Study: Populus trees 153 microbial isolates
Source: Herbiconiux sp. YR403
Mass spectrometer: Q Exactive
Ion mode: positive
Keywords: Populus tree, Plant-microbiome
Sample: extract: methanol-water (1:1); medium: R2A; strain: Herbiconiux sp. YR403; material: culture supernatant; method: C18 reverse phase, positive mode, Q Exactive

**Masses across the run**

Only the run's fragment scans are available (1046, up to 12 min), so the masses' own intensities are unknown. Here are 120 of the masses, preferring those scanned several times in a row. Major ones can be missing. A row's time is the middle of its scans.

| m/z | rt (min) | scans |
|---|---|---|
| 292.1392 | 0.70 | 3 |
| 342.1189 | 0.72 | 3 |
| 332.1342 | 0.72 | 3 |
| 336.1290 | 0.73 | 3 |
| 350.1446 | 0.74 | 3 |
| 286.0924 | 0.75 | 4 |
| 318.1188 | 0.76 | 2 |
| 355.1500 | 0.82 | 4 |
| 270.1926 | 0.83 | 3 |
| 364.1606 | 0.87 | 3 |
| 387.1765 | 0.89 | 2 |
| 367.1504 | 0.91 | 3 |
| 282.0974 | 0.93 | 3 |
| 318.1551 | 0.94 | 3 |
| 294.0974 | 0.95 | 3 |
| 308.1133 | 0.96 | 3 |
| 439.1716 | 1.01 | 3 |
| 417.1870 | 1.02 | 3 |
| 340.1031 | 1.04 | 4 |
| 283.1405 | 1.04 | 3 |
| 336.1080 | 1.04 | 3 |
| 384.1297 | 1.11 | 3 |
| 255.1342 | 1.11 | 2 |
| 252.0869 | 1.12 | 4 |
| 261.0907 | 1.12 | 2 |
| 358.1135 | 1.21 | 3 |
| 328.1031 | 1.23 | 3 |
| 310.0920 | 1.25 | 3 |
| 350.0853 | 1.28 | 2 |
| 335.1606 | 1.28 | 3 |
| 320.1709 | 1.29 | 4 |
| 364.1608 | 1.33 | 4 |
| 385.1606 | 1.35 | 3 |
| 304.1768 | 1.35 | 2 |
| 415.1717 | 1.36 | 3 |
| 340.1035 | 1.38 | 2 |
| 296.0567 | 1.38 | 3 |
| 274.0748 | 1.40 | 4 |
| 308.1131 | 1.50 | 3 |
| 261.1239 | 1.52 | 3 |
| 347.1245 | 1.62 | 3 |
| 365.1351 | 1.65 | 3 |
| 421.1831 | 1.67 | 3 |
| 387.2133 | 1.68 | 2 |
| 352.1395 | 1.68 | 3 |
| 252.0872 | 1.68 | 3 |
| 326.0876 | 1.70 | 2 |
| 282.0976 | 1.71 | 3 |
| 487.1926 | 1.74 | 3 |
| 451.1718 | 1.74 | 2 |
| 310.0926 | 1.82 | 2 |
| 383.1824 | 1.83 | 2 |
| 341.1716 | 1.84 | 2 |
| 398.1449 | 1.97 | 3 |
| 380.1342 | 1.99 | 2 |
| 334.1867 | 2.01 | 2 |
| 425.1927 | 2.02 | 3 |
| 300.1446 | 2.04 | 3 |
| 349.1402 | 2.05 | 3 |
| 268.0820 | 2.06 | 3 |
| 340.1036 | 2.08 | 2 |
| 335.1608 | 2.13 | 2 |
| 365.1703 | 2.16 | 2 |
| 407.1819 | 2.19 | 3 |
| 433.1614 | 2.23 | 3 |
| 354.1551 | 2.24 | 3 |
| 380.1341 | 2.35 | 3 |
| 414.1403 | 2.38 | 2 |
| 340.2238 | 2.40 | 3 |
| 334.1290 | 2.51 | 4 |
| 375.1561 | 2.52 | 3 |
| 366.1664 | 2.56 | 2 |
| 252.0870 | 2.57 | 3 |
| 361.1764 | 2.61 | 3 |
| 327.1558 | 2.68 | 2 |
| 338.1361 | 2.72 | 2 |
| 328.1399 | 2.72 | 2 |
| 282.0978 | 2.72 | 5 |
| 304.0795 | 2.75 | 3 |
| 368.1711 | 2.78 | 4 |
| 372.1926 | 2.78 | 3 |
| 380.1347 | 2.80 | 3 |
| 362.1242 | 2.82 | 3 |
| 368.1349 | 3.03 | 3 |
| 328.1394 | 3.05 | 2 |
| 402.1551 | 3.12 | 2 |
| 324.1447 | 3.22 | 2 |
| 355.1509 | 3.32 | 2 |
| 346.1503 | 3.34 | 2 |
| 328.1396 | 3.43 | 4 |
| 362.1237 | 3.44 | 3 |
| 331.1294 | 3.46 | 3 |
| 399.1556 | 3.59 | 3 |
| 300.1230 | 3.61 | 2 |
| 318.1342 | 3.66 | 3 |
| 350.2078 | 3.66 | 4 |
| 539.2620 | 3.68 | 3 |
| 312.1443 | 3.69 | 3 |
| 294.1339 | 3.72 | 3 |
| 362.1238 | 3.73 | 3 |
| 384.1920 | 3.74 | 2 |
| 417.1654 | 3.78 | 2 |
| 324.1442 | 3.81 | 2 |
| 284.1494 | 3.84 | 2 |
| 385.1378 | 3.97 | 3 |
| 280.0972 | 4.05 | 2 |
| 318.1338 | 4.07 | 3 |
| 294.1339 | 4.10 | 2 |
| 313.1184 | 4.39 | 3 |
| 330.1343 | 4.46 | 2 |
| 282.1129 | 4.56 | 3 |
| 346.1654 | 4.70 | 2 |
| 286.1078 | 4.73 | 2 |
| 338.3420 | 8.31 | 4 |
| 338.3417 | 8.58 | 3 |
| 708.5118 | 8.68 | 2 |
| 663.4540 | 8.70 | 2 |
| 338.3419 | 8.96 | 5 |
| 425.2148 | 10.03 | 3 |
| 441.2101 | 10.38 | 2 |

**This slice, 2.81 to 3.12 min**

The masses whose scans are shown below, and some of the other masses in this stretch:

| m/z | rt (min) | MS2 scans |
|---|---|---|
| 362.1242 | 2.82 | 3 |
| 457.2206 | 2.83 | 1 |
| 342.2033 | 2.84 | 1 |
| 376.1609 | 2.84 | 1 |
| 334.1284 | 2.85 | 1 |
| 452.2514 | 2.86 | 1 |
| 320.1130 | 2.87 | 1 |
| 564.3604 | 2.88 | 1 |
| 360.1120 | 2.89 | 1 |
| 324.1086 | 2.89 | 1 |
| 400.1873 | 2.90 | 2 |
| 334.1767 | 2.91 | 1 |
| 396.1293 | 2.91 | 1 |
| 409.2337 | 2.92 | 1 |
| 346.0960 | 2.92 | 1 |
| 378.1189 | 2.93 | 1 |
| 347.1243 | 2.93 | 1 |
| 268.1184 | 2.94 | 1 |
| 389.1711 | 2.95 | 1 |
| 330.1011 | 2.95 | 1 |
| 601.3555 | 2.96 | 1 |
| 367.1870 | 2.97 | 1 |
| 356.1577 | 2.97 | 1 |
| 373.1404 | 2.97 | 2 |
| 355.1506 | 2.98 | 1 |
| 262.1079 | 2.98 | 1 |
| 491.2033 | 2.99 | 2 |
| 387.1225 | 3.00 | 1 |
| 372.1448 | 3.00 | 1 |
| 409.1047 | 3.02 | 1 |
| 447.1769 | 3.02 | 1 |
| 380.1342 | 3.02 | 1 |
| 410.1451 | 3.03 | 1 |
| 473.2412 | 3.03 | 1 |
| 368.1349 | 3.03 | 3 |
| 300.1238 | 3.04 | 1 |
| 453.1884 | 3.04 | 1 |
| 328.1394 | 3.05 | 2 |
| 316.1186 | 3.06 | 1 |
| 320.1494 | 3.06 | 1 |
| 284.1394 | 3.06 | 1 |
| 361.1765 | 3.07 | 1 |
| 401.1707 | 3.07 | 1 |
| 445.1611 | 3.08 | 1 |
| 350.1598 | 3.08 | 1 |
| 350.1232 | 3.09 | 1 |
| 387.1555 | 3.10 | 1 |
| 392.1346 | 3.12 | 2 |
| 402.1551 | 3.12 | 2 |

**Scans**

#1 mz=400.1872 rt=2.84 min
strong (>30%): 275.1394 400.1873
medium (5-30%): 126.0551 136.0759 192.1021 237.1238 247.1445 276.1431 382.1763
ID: The ion is C21H26N3O5+. Estimated probability 0.91.
Annotated peaks:
- 136.0759 C8H10NO+
- 192.1021 C11H14NO2+
- 237.1238 C12H17N2O3+
- 247.1445 C14H19N2O2+
- 275.1394 C15H19N2O3+
- 382.1763 C21H24N3O4+ (H2O lost)
- 400.1873 C21H26N3O5+ precursor

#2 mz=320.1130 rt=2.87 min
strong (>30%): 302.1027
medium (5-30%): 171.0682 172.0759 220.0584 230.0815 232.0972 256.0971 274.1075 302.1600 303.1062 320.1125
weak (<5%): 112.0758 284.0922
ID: C16H18NO6+; most likely C16H17NO6 as [M+H]+. No structure assigned. Estimated probability 0.83.
Annotated peaks:
- 112.0758 C6H10NO+
- 172.0759 C11H10NO+
- 230.0815 C13H12NO3+ (C3H6O3 lost)
- 232.0972 C13H14NO3+ (C3H4O3 lost)
- 256.0971 C15H14NO3+ (CH2O2 + H2O lost)
- 274.1075 C15H16NO4+ (CH2O2 lost)
- 284.0922 C16H14NO4+ (2 H2O lost)
- 302.1027 C16H16NO5+ (H2O lost)
- 320.1125 C16H18NO6+ precursor

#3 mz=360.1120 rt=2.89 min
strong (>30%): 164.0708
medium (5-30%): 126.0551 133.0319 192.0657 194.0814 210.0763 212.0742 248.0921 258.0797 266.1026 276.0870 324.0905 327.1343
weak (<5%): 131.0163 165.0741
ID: Neutral losses: 2 H2O to 324.0905. Candidate ion formulas, none certain: C15H22NO7S+, score 0.33.

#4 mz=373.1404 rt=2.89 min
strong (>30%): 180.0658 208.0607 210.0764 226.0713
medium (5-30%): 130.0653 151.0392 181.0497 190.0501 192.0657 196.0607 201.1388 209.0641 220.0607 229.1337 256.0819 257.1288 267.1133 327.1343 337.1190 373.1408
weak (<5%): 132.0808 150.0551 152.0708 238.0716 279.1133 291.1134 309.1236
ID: C19H21N2O6+; most likely C19H20N2O6 as [M+H]+. No structure assigned. Estimated probability 0.83.
Annotated peaks:
- 130.0653 C9H8N+
- 132.0808 C9H10N+
- 150.0551 C8H8NO2+
- 151.0392 C8H7O3+
- 152.0708 C8H10NO2+
- 180.0658 C9H10NO3+
- 181.0497 C9H9O4+
- 190.0501 C10H8NO3+
- 192.0657 C10H10NO3+
- 196.0607 C9H10NO4+
- 201.1388 C13H17N2+
- 208.0607 C10H10NO4+
- 210.0764 C10H12NO4+
- 220.0607 C11H10NO4+
- 226.0713 C10H12NO5+
- 229.1337 C14H17N2O+
- 238.0716 C11H12NO5+
- 256.0819 C11H14NO6+
- 257.1288 C15H17N2O2+
- 267.1133 C16H15N2O2+
- 279.1133 C17H15N2O2+ (C2H6O4 lost)
- 291.1134 C18H15N2O2+
- 309.1236 C18H17N2O3+ (CH2O2 + H2O lost)
- 327.1343 C18H19N2O4+ (CH2O2 lost)
- 337.1190 C19H17N2O4+ (2 H2O lost)
- 373.1408 C19H21N2O6+ precursor

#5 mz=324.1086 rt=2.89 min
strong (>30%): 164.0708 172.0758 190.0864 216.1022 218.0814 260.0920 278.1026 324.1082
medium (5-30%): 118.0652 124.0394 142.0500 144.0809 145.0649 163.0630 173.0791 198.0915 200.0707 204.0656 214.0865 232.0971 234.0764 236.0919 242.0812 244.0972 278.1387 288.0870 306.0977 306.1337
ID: C15H18NO7+; most likely C15H17NO7 as [M+H]+. No structure assigned. Estimated probability 0.88.
Annotated peaks:
- 118.0652 C8H8N+
- 124.0394 C6H6NO2+
- 142.0500 C6H8NO3+
- 144.0809 C10H10N+
- 145.0649 C10H9O+
- 163.0630 C9H9NO2+•
- 164.0708 C9H10NO2+
- 172.0758 C11H10NO+
- 190.0864 C11H12NO2+
- 198.0915 C13H12NO+
- 200.0707 C12H10NO2+
- 204.0656 C11H10NO3+
- 214.0865 C13H12NO2+
- 216.1022 C13H14NO2+
- 218.0814 C12H12NO3+
- 232.0971 C13H14NO3+ (C2H4O4 lost)
- 234.0764 C12H12NO4+ (C3H6O3 lost)
- 236.0919 C12H14NO4+ (C3H4O3 lost)
- 242.0812 C14H12NO3+
- 244.0972 C14H14NO3+ (CH4O4 lost)
- 260.0920 C14H14NO4+ (CH2O2 + H2O lost)
- 278.1026 C14H16NO5+ (CH2O2 lost)
- 288.0870 C15H14NO5+ (2 H2O lost)
- 306.0977 C15H16NO6+ (H2O lost)
- 324.1082 C15H18NO7+ precursor

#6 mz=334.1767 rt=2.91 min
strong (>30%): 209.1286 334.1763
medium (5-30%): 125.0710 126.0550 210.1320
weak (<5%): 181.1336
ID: C17H24N3O4+; most likely C17H23N3O4 as [M+H]+. No structure assigned. Estimated probability 0.72.
Annotated peaks:
- 125.0710 C6H9N2O+
- 181.1336 C10H17N2O+
- 209.1286 C11H17N2O2+
- 334.1763 C17H24N3O4+ precursor

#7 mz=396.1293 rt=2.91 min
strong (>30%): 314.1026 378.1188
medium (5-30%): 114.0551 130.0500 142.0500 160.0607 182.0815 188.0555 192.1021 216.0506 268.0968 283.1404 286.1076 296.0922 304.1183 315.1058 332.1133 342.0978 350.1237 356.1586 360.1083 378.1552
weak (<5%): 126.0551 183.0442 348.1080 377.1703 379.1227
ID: The ion is C18H22NO9+. Estimated probability 1.00.
Annotated peaks:
- 114.0551 C5H8NO2+
- 130.0500 C5H8NO3+
- 142.0500 C6H8NO3+
- 160.0607 C6H10NO4+
- 182.0815 C9H12NO3+
- 183.0442 C12H7O2+
- 188.0555 C7H10NO5+
- 192.1021 C11H14NO2+
- 216.0506 C8H10NO6+
- 268.0968 C16H14NO3+
- 286.1076 C16H16NO4+
- 296.0922 C17H14NO4+
- 304.1183 C16H18NO5+ (C2H4O4 lost)
- 314.1026 C17H16NO5+
- 332.1133 C17H18NO6+ (CH2O2 + H2O lost)
- 342.0978 C18H16NO6+ (3 H2O lost)
- 348.1080 C17H18NO7+ (CH4O2 lost)
- 350.1237 C17H20NO7+ (CH2O2 lost)
- 360.1083 C18H18NO7+ (2 H2O lost)
- 378.1188 C18H20NO8+ (H2O lost)

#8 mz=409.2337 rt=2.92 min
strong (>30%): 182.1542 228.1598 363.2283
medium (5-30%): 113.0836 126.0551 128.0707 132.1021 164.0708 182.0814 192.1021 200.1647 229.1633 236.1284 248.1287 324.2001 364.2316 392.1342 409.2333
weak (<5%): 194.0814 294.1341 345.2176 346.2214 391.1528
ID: C21H33N2O6+; most likely C21H32N2O6 as [M+H]+. No structure assigned. Estimated probability 0.81. Class: Carboxylic acids and derivatives.
Annotated peaks:
- 128.0707 C6H10NO2+
- 132.1021 C6H14NO2+
- 164.0708 C9H10NO2+
- 182.0814 C9H12NO3+
- 182.1542 C11H20NO+
- 192.1021 C11H14NO2+
- 194.0814 C10H12NO3+
- 200.1647 C11H22NO2+
- 228.1598 C12H22NO3+
- 236.1284 C13H18NO3+
- 248.1287 C14H18NO3+
- 294.1341 C15H20NO5+
- 345.2176 C20H29N2O3+ (CH2O2 + H2O lost)
- 363.2283 C20H31N2O4+ (CH2O2 lost)
- 409.2333 C21H33N2O6+ precursor

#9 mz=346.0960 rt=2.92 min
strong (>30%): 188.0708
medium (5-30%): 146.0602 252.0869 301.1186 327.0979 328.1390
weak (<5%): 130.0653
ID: Candidate ion formulas, none certain: C14H20NO7S+, score 0.40.

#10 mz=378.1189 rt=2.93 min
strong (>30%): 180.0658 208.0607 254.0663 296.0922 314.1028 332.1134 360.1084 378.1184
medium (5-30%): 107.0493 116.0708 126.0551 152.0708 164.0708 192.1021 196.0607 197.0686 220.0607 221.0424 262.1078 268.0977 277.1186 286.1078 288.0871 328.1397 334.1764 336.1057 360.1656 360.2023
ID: The ion is C18H20NO8+. Estimated probability 0.99.
Annotated peaks:
- 107.0493 C7H7O+
- 116.0708 C5H10NO2+
- 152.0708 C8H10NO2+
- 164.0708 C9H10NO2+
- 180.0658 C9H10NO3+
- 192.1021 C11H14NO2+
- 196.0607 C9H10NO4+
- 197.0686 C9H11NO4+•
- 208.0607 C10H10NO4+
- 220.0607 C11H10NO4+
- 254.0663 C11H12NO6+
- 262.1078 C14H16NO4+
- 268.0977 C16H14NO3+
- 286.1078 C16H16NO4+ (C2H4O4 lost)
- 288.0871 C15H14NO5+ (C3H6O3 lost)
- 296.0922 C17H14NO4+
- 314.1028 C17H16NO5+ (CH2O2 + H2O lost)
- 332.1134 C17H18NO6+ (CH2O2 lost)
- 360.1084 C18H18NO7+ (H2O lost)
- 378.1184 C18H20NO8+ precursor

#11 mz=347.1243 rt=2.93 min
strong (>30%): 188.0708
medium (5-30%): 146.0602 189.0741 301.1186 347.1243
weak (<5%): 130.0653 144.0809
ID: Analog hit: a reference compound | O=C(O)CCCC(NC(Cc1c[nH]c2ccccc12)C(=O)O)C(=O)O | [M+H]+ | delta -2.0157 | -H2. That gives C17H18N2O6 ([M+H]+). Probably two fewer hydrogens (one more ring or double bond); the site is not known. The link is tentative.
Annotated peaks:
- 130.0653 C9H8N+
- 144.0809 C10H10N+
- 146.0602 C9H8NO+
- 188.0708 C11H10NO2+
- 301.1186 C16H17N2O4+ (CH2O2 lost)
- 347.1243 C17H19N2O6+ precursor

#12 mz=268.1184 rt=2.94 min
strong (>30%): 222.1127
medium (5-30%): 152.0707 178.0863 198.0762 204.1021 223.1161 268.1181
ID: C13H18NO5+; most likely C13H17NO5 as [M+H]+. No structure assigned. Estimated probability 0.91.
Annotated peaks:
- 152.0707 C8H10NO2+
- 178.0863 C10H12NO2+ (C3H6O3 lost)
- 198.0762 C9H12NO4+ (C4H6O lost)
- 204.1021 C12H14NO2+ (CH2O2 + H2O lost)
- 222.1127 C12H16NO3+ (CH2O2 lost)
- 268.1181 C13H18NO5+ precursor

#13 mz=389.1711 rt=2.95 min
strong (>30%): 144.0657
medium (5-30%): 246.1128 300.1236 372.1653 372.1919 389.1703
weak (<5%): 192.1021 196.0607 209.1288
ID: Best ion formula, uncertain: C20H25N2O6+. Estimated probability 0.81.
Annotated peaks:
- 144.0657 C6H10NO3+
- 192.1021 C11H14NO2+
- 196.0607 C9H10NO4+
- 209.1288 C11H17N2O2+
- 246.1128 C14H16NO3+
- 300.1236 C17H18NO4+ (C3H7NO2 lost)
- 389.1703 C20H25N2O6+ precursor

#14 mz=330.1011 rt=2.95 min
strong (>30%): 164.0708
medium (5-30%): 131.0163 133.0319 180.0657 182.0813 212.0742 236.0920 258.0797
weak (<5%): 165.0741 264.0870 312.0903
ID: C14H20NO6S+; most likely C14H19NO6S as [M+H]+. No structure assigned. Estimated probability 0.86.
Annotated peaks:
- 131.0163 C5H7O2S+
- 133.0319 C5H9O2S+
- 164.0708 C9H10NO2+
- 180.0657 C9H10NO3+
- 182.0813 C9H12NO3+
- 212.0742 C10H14NO2S+
- 236.0920 C12H14NO4+ (C2H6O2S lost)
- 258.0797 C11H16NO4S+ (C3H4O2 lost)
- 264.0870 C13H14NO5+
- 312.0903 C14H18NO5S+ (H2O lost)

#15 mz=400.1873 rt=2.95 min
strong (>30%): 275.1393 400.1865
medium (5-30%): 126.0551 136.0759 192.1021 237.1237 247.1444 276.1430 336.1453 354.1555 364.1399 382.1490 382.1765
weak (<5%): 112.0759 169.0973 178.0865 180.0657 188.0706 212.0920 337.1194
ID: The ion is C21H26N3O5+. Estimated probability 0.91.
Annotated peaks:
- 112.0759 C6H10NO+
- 136.0759 C8H10NO+
- 169.0973 C8H13N2O2+
- 178.0865 C10H12NO2+
- 180.0657 C9H10NO3+
- 188.0706 C11H10NO2+
- 192.1021 C11H14NO2+
- 212.0920 C10H14NO4+
- 237.1237 C12H17N2O3+
- 247.1444 C14H19N2O2+
- 275.1393 C15H19N2O3+
- 337.1194 C19H17N2O4+
- 382.1765 C21H24N3O4+ (H2O lost)
- 400.1865 C21H26N3O5+ precursor

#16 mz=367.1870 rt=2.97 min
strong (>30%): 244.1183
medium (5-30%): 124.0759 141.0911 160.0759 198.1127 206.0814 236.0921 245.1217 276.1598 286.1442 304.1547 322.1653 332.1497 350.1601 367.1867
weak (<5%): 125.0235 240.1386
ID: Best ion formula, uncertain: C18H27N2O6+. Estimated probability 0.57.
Annotated peaks:
- 124.0759 C7H10NO+
- 125.0235 C6H5O3+
- 141.0911 C8H13O2+
- 160.0759 C10H10NO+
- 198.1127 C10H16NO3+
- 206.0814 C11H12NO3+
- 236.0921 C12H14NO4+
- 240.1386 C16H18NO+
- 244.1183 C11H18NO5+
- 276.1598 C16H22NO3+ (C2H5NO3 lost)
- 286.1442 C17H20NO3+
- 304.1547 C17H22NO4+ (CH5NO2 lost)
- 322.1653 C17H24NO5+ (CH3NO lost)
- 332.1497 C18H22NO5+ (H2O + NH3 lost)
- 350.1601 C18H24NO6+ (NH3 lost)
- 367.1867 C18H27N2O6+ precursor

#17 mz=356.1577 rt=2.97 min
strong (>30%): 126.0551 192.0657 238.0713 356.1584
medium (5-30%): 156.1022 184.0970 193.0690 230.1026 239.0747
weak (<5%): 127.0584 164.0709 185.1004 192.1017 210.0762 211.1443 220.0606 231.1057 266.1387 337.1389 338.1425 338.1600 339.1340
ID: Elutes with scan 6, and the two masses fit one molecule, C17H23N3O4, as [M+H]+ there and [M+Na]+ here. So this ion is probably C17H23N3NaO4+.
Annotated peaks:
- 156.1022 C8H14NO2+
- 164.0709 C9H10NO2+
- 184.0970 C9H14NO3+
- 192.0657 C10H10NO3+
- 192.1017 C11H14NO2+
- 210.0762 C10H12NO4+
- 211.1443 C11H19N2O2+
- 220.0606 C11H10NO4+
- 230.1026 C11H15N2NaO2+•
- 238.0713 C12H11N2NaO2+•
- 266.1387 C14H20NO4+ (C3H3N2Na lost)
- 356.1584 C17H23N3NaO4+ precursor

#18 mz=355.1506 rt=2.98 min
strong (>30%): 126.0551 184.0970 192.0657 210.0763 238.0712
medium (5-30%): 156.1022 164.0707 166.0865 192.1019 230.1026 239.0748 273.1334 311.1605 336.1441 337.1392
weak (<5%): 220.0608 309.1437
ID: Best ion formula, uncertain: C16H23N2O7+. Estimated probability 0.81.
Annotated peaks:
- 156.1022 C8H14NO2+
- 164.0707 C9H10NO2+
- 166.0865 C9H12NO2+
- 184.0970 C9H14NO3+
- 192.0657 C10H10NO3+
- 192.1019 C11H14NO2+
- 210.0763 C10H12NO4+
- 220.0608 C11H10NO4+
- 230.1026 C10H16NO5+
- 238.0712 C11H12NO5+
- 273.1334 C13H21O6+ (C3H2N2O lost)
- 309.1437 C15H21N2O5+ (CH2O2 lost)
- 311.1605 C15H23N2O5+ (CO2 lost)
- 337.1392 C16H21N2O6+ (H2O lost)

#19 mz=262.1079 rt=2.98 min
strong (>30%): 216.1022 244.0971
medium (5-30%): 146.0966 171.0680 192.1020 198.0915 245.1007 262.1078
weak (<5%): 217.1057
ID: C14H16NO4+; most likely C14H15NO4 as [M+H]+. No structure assigned. Estimated probability 0.90.
Annotated peaks:
- 146.0966 C10H12N+
- 171.0680 C11H9NO+•
- 192.1020 C11H14NO2+ (C3H2O2 lost)
- 198.0915 C13H12NO+ (CH2O2 + H2O lost)
- 216.1022 C13H14NO2+ (CH2O2 lost)
- 244.0971 C14H14NO3+ (H2O lost)
- 262.1078 C14H16NO4+ precursor

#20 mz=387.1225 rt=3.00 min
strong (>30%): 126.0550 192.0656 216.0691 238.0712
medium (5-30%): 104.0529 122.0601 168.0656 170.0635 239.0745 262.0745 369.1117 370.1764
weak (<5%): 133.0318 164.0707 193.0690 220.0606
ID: C16H23N2O7S+; most likely C16H22N2O7S as [M+H]+. No structure assigned. Estimated probability 0.99. Class: Carboxylic acids and derivatives.
Annotated peaks:
- 104.0529 C4H10NS+
- 122.0601 C7H8NO+
- 133.0318 C5H9O2S+
- 164.0707 C9H10NO2+
- 168.0656 C8H10NO3+
- 170.0635 C8H12NOS+
- 192.0656 C10H10NO3+
- 216.0691 C9H14NO3S+
- 220.0606 C11H10NO4+
- 238.0712 C11H12NO5+
- 262.0745 C10H16NO5S+
- 369.1117 C16H21N2O6S+ (H2O lost)

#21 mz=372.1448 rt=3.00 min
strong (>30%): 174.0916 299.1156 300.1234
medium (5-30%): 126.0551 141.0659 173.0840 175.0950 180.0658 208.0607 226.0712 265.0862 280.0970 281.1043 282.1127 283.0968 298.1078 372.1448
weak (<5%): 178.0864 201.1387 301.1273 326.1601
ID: Best ion formula, uncertain: C20H22NO6+. Estimated probability 0.72.
Annotated peaks:
- 174.0916 C11H12NO+
- 178.0864 C10H12NO2+
- 180.0658 C9H10NO3+
- 208.0607 C10H10NO4+
- 226.0712 C10H12NO5+
- 265.0862 C17H13O3+
- 280.0970 C17H14NO3+ (C3H8O3 lost)
- 282.1127 C17H16NO3+ (C3H6O3 lost)
- 283.0968 C17H15O4+ (C3H7NO2 lost)
- 298.1078 C17H16NO4+ (C3H6O2 lost)
- 299.1156 C17H17NO4+•
- 300.1234 C17H18NO4+ (C3H4O2 lost)
- 372.1448 C20H22NO6+ precursor

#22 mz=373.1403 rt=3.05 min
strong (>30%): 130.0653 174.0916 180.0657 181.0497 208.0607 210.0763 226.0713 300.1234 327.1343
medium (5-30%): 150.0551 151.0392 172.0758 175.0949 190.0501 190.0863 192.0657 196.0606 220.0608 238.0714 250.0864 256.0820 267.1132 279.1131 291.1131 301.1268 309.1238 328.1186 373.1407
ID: C19H21N2O6+; most likely C19H20N2O6 as [M+H]+. No structure assigned. Estimated probability 0.83.
Annotated peaks:
- 130.0653 C9H8N+
- 150.0551 C8H8NO2+
- 151.0392 C8H7O3+
- 172.0758 C11H10NO+
- 174.0916 C11H12NO+
- 180.0657 C9H10NO3+
- 181.0497 C9H9O4+
- 190.0501 C10H8NO3+
- 190.0863 C11H12NO2+
- 192.0657 C10H10NO3+
- 196.0606 C9H10NO4+
- 208.0607 C10H10NO4+
- 210.0763 C10H12NO4+
- 220.0608 C11H10NO4+
- 226.0713 C10H12NO5+
- 238.0714 C11H12NO5+
- 250.0864 C16H12NO2+
- 256.0820 C11H14NO6+
- 267.1132 C16H15N2O2+
- 279.1131 C17H15N2O2+ (C2H6O4 lost)
- 291.1131 C18H15N2O2+
- 300.1234 C17H18NO4+ (C2H3NO2 lost)
- 309.1238 C18H17N2O3+ (CH2O2 + H2O lost)
- 327.1343 C18H19N2O4+ (CH2O2 lost)
- 328.1186 C18H18NO5+ (CH3NO lost)
- 373.1407 C19H21N2O6+ precursor

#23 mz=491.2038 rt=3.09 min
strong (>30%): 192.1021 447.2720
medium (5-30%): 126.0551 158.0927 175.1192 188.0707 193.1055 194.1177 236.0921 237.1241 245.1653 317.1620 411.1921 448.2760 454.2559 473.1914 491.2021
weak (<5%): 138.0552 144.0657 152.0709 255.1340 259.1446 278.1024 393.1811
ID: Best ion formula, uncertain: C24H31N2O9+. A better scan would help confirm this. Estimated probability 0.60.
Annotated peaks:
- 138.0552 C7H8NO2+
- 144.0657 C6H10NO3+
- 152.0709 C8H10NO2+
- 188.0707 C11H10NO2+
- 192.1021 C11H14NO2+
- 194.1177 C11H16NO2+
- 236.0921 C12H14NO4+
- 237.1241 C12H17N2O3+
- 245.1653 C15H21N2O+
- 255.1340 C12H19N2O4+
- 259.1446 C15H19N2O2+
- 278.1024 C14H16NO5+
- 393.1811 C23H25N2O4+
- 411.1921 C23H27N2O5+ (CH4O4 lost)
- 473.1914 C24H29N2O8+ (H2O lost)
- 491.2021 C24H31N2O9+ precursor

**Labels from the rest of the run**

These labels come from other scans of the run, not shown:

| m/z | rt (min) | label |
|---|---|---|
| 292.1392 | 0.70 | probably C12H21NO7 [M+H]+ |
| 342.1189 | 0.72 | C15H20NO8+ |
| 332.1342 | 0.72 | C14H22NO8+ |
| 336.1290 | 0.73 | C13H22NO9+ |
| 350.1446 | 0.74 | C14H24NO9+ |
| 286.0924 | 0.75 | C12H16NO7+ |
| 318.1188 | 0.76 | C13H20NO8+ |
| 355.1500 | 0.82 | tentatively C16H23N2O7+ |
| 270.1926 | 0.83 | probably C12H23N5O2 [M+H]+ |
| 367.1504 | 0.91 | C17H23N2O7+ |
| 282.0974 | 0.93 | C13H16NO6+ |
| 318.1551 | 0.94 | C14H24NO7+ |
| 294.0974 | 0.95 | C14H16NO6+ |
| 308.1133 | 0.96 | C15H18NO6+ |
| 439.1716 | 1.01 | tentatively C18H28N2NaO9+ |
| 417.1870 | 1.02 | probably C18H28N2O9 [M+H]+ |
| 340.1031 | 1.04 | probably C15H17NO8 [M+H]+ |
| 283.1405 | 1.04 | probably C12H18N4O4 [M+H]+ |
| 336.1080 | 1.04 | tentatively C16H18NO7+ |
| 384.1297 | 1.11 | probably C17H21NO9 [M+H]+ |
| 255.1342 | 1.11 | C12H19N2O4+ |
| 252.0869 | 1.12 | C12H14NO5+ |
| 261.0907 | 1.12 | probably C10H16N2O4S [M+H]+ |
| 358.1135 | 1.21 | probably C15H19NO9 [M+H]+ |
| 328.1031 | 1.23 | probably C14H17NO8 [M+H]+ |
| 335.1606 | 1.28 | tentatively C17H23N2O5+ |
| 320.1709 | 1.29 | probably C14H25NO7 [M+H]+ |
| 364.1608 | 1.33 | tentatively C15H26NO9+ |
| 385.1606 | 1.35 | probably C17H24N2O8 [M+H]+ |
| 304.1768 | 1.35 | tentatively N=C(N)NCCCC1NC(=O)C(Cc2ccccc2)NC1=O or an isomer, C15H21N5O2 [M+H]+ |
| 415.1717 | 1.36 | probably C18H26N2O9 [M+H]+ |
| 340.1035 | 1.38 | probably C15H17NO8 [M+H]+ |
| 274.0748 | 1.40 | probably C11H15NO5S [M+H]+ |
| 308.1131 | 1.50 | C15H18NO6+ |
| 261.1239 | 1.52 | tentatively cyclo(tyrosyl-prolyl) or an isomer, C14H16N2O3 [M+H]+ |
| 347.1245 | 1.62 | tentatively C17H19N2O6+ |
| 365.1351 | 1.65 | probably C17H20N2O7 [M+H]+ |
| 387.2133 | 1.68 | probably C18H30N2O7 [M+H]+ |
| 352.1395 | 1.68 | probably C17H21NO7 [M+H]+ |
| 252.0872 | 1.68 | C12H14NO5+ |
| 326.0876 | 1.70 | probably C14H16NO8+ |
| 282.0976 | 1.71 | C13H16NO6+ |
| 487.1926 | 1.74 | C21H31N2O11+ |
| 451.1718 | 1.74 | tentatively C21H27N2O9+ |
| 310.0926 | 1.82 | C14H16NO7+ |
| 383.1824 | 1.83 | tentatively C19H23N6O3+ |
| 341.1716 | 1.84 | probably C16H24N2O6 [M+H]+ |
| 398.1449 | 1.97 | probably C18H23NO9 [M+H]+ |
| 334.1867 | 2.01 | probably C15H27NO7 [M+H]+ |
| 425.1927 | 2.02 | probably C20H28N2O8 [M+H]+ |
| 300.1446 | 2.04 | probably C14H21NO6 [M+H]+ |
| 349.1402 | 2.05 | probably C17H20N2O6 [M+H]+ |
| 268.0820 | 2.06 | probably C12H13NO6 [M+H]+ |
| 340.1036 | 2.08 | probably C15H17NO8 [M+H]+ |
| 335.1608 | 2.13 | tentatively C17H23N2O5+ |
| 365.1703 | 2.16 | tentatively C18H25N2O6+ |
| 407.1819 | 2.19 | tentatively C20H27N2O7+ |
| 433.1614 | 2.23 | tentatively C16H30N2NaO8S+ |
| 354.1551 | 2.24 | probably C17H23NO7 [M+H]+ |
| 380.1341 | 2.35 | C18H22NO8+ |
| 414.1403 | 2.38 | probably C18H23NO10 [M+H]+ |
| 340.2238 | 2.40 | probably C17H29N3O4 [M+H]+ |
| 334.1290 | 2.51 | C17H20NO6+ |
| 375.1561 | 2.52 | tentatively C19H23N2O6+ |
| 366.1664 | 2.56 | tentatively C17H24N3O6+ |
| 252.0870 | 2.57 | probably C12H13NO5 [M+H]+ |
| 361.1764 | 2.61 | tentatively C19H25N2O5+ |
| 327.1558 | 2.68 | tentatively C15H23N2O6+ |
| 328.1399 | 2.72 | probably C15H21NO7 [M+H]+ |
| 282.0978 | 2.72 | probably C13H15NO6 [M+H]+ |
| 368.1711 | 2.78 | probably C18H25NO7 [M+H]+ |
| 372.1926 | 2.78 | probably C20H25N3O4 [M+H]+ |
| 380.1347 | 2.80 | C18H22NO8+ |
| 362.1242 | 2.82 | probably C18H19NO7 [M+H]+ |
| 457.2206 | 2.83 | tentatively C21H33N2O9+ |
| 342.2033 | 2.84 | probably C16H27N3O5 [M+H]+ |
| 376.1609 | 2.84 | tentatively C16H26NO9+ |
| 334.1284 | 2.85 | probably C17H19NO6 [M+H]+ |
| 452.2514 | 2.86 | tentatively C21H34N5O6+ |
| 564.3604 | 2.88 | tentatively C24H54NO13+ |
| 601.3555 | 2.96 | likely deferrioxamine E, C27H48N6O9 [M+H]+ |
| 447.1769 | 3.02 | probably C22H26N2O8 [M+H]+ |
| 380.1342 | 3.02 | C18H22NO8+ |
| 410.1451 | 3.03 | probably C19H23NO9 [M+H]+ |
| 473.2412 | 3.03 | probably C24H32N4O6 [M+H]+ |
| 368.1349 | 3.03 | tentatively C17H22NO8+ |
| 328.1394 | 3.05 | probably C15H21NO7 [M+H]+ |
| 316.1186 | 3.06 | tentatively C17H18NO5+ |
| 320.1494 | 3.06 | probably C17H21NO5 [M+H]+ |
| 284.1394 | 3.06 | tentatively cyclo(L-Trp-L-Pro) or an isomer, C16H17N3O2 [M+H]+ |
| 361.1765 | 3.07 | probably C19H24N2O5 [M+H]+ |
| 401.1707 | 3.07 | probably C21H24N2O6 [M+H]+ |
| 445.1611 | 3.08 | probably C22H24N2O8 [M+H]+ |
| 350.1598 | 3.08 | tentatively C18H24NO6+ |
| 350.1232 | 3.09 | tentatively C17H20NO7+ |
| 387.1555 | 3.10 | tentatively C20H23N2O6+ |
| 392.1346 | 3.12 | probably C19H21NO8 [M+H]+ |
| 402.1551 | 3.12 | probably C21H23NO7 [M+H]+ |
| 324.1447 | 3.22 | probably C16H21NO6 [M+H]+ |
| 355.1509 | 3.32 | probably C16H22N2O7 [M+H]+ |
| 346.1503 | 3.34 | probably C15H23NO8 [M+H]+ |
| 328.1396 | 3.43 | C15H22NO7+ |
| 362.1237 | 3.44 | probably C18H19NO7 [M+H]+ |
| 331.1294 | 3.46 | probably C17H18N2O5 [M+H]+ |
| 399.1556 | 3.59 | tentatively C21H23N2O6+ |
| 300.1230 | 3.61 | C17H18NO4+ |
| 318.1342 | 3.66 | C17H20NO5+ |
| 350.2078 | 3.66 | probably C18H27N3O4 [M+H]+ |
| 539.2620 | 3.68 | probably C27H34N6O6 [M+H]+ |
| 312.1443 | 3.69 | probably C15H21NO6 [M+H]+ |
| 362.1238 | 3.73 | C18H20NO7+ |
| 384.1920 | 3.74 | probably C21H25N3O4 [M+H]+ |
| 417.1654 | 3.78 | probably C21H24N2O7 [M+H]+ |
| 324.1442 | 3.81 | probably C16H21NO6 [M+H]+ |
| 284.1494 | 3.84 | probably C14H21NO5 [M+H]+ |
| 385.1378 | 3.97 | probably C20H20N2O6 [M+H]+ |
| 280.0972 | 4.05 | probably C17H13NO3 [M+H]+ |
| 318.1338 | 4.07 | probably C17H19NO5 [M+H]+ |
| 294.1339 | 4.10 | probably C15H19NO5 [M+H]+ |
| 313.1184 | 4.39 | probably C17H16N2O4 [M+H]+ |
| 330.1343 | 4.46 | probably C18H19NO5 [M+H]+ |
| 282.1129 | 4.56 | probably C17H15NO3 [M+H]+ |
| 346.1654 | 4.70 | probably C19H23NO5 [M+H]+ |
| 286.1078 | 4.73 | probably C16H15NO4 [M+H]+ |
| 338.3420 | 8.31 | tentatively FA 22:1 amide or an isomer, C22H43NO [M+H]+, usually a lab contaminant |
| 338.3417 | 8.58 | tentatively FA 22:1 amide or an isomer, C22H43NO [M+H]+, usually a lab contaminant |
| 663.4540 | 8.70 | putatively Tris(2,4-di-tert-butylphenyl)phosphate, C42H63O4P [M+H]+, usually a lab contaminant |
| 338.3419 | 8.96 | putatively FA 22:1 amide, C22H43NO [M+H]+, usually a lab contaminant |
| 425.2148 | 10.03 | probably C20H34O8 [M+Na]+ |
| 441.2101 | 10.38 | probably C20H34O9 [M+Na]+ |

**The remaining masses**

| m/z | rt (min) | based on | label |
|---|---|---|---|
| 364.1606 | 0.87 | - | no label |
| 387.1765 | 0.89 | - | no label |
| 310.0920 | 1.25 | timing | probably [M+H-H2O]+ of the molecule that gives 328.1031 (C14H17NO8) |
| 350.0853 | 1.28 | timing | probably [M+Na]+ of the molecule that gives 328.1031 (C14H17NO8) |
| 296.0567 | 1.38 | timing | probably [M+Na]+ of the molecule that gives 274.0748 (C11H15NO5S) |
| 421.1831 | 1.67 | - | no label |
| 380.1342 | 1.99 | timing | probably [M+H-H2O]+ of the molecule that gives 398.1449 (C18H23NO9) |
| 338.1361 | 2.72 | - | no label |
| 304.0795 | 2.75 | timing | probably [M+Na]+ of the molecule that gives 282.0978 (C13H15NO6) |
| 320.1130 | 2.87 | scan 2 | probably C16H17NO6 [M+H]+ |
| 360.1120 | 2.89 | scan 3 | no label |
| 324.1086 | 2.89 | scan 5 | probably C15H17NO7 [M+H]+ |
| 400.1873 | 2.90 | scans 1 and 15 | C21H26N3O5+ |
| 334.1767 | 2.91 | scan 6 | probably C17H23N3O4 [M+H]+ |
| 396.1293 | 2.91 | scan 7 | C18H22NO9+ |
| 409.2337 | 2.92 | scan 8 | probably C21H32N2O6 [M+H]+ |
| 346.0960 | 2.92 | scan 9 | no label |
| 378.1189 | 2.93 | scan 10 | C18H20NO8+ |
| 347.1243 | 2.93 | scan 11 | probably C17H18N2O6 [M+H]+ |
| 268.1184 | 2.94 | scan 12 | probably C13H17NO5 [M+H]+ |
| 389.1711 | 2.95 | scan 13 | tentatively C20H25N2O6+ |
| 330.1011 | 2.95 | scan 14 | probably C14H19NO6S [M+H]+ |
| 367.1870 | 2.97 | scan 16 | tentatively C18H27N2O6+ |
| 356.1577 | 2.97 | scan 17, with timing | probably [M+Na]+ of the molecule that gives 334.1767 (C17H23N3O4) |
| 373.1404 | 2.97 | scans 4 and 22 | probably C19H20N2O6 [M+H]+ |
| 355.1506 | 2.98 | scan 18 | tentatively C16H23N2O7+ |
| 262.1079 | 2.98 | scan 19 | probably C14H15NO4 [M+H]+ |
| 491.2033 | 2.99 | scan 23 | tentatively C24H31N2O9+ |
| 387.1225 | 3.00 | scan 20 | probably C16H22N2O7S [M+H]+ |
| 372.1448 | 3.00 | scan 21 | tentatively C20H22NO6+ |
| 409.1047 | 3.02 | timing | probably [M+Na]+ of the molecule that gives 387.1225 (C16H22N2O7S) |
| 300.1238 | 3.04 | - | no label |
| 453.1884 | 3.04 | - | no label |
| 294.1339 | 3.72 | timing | probably [M+H-H2O]+ of the molecule that gives 312.1443 (C15H21NO6) |
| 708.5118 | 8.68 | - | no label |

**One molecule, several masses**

- At 1.23 min, 3 masses probably come from one molecule, C14H17NO8: 328.1031 [M+H]+, 350.0853 [M+Na]+ and 310.0920 [M+H-H2O]+.
- At 1.40 min, 2 masses probably come from one molecule, C11H15NO5S: 274.0748 [M+H]+ and 296.0567 [M+Na]+.
- At 1.97 min, 2 masses probably come from one molecule, C18H23NO9: 398.1449 [M+H]+ and 380.1342 [M+H-H2O]+.
- At 2.72 min, 2 masses probably come from one molecule, C13H15NO6: 282.0978 [M+H]+ and 304.0795 [M+Na]+.
- At 2.91 min, 2 masses probably come from one molecule, C17H23N3O4: 334.1767 [M+H]+ and 356.1577 [M+Na]+.
- At 3.00 min, 2 masses probably come from one molecule, C16H22N2O7S: 387.1225 [M+H]+ and 409.1047 [M+Na]+.
- At 3.69 min, 2 masses probably come from one molecule, C15H21NO6: 312.1443 [M+H]+ and 294.1339 [M+H-H2O]+.